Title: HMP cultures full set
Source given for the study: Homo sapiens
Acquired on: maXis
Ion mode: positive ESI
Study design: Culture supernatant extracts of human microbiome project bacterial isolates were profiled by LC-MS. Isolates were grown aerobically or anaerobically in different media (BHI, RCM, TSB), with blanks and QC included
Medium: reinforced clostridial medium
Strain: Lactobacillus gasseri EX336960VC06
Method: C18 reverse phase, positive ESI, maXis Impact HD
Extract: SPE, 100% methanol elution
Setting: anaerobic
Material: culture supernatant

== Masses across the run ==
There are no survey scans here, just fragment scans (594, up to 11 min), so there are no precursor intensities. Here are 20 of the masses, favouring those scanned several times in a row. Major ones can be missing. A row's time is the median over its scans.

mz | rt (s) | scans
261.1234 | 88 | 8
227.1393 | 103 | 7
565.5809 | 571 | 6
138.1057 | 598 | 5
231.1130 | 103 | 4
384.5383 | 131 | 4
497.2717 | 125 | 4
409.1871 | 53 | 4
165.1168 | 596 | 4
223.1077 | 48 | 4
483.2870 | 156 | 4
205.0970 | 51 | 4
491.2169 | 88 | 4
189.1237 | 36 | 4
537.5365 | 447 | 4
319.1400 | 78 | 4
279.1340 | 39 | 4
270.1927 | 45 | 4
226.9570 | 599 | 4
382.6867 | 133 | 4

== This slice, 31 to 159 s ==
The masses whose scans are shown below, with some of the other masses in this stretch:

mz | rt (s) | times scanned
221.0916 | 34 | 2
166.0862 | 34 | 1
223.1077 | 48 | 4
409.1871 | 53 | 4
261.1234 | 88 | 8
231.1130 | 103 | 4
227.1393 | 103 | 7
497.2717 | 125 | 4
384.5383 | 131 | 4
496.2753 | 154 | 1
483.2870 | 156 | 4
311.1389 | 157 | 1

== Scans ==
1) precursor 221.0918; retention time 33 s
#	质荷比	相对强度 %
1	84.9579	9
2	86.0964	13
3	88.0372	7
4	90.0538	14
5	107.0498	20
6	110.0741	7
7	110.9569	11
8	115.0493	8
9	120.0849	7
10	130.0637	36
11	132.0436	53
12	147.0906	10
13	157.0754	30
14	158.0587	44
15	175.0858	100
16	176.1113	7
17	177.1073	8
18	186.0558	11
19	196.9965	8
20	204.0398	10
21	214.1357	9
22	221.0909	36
Likely formula C11H12N2O3 ([M+H]+, ion C11H13N2O3+).
Fragment ions:
- m/z 90.0538 C3H8NO2+
- m/z 107.0498 C7H7O+
- m/z 115.0493 C4H7N2O2+
- m/z 130.0637 C9H8N+ (loss of C2H5NO3)
- m/z 132.0436 C8H6NO+ (loss of C3H7NO2)
- m/z 147.0906 C9H11N2+ (loss of C2H2O3)
- m/z 157.0754 C10H9N2+ (loss of CH2O2 + H2O)
- m/z 158.0587 C10H8NO+ (loss of CH5NO2)
- m/z 175.0858 C10H11N2O+ (loss of CH2O2)
- m/z 186.0558 C11H8NO2+ (loss of H2O + NH3)
- m/z 221.0909 C11H13N2O3+ precursor
Structure candidates for C11H12N2O3 [M+H]+, most likely first:
- Oxindolylalanine, NC(CC1C(=O)Nc2ccccc21)C(=O)O: 0.52
- 2-(3-amino-2-oxo-3,4-dihydro-1H-quinolin-4-yl)acetic acid, NC1C(=O)Nc2ccccc2C1CC(=O)O: 0.04
- none of these: 0.44

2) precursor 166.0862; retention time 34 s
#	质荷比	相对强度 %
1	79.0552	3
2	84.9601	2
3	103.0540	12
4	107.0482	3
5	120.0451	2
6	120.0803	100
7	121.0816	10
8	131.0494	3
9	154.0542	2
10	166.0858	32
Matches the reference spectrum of Phenylalanine. Formula C9H11NO2, ion [M+H]+, structure NC(Cc1ccccc1)C(=O)O.
Fragment ions:
- m/z 79.0552 C6H7+ (loss of C3H5NO2)
- m/z 103.0540 C8H7+ (loss of CH5NO2)
- m/z 107.0482 C7H7O+ (loss of C2H5NO)
- m/z 131.0494 C9H7O+ (loss of H2O + NH3)
- m/z 166.0858 C9H12NO2+ precursor

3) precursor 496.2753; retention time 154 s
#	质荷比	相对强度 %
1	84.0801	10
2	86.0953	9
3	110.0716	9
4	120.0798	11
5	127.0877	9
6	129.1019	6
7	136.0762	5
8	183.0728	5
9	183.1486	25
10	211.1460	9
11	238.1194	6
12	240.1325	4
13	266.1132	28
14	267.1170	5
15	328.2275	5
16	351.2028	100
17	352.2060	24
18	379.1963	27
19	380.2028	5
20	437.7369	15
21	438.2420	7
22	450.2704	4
Likely formula C23H37N5O7 ([M+H]+, ion C23H38N5O7+). Likely class: Polypeptides.
Fragment ions:
- m/z 84.0801 C5H10N+
- m/z 86.0953 C5H12N+
- m/z 110.0716 C5H8N3+
- m/z 129.1019 C6H13N2O+
- m/z 136.0762 C8H10NO+
- m/z 183.1486 C10H19N2O+
- m/z 211.1460 C16H19+
- m/z 266.1132 C12H16N3O4+
- m/z 328.2275 C21H30NO2+
- m/z 351.2028 C17H27N4O4+
- m/z 379.1963 C18H27N4O5+
- m/z 380.2028 C20H30NO6+
- m/z 450.2704 C22H36N5O5+ (loss of CH2O2)
Structure candidates for C23H37N5O7 [M+H]+, most likely first:
- CCC(C)C(NC(=O)C1CCCN1C(=O)CNC(=O)C1CCC(=O)N1)C(=O)NC(C(=O)O)C(C)C (in silico): 0.15
- CC(C)CC(NC(=O)C1CCCN1C(=O)CNC(=O)C1CCC(=O)N1)C(=O)NC(C(=O)O)C(C)C (in silico): 0.04
- none of these: 0.81

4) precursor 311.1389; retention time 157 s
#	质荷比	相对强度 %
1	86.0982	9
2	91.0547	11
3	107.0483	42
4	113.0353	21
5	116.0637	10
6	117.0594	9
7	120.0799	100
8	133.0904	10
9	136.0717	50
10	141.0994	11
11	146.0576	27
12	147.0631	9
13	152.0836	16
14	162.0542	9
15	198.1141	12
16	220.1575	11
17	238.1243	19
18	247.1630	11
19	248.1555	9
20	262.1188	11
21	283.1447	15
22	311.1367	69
Likely formula C18H18N2O3 ([M+H]+, ion C18H19N2O3+).
Fragment ions:
- m/z 91.0547 C7H7+
- m/z 107.0483 C7H7O+
- m/z 113.0353 C4H5N2O2+
- m/z 152.0836 C9H12O2+•
- m/z 162.0542 C9H8NO2+
- m/z 198.1141 C13H14N2+•
- m/z 283.1447 C17H19N2O2+ (loss of CO)
- m/z 311.1367 C18H19N2O3+ precursor
Structure candidates for C18H18N2O3 [M+H]+, most likely first:
- cyclo(L-Tyr-Phe), O=C1NC(Cc2ccc(O)cc2)C(=O)NC1Cc1ccccc1: 0.19
- none of these: 0.81

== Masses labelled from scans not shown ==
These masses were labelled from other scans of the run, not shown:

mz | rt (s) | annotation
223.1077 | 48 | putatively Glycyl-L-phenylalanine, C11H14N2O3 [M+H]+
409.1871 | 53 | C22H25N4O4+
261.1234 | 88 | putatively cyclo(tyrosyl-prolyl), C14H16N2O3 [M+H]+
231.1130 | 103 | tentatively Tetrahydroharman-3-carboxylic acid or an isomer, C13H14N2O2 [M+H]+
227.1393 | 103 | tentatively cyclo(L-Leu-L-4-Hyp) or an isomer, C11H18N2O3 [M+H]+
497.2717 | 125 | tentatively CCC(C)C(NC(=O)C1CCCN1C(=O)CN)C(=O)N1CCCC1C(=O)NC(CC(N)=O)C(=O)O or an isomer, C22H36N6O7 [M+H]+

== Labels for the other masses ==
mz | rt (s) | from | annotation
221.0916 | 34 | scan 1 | probably C11H12N2O3 [M+H]+
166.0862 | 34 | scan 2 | putatively Phenylalanine, C9H11NO2 [M+H]+
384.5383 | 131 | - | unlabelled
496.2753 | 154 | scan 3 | probably C23H37N5O7 [M+H]+
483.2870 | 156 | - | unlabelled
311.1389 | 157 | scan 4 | probably C18H18N2O3 [M+H]+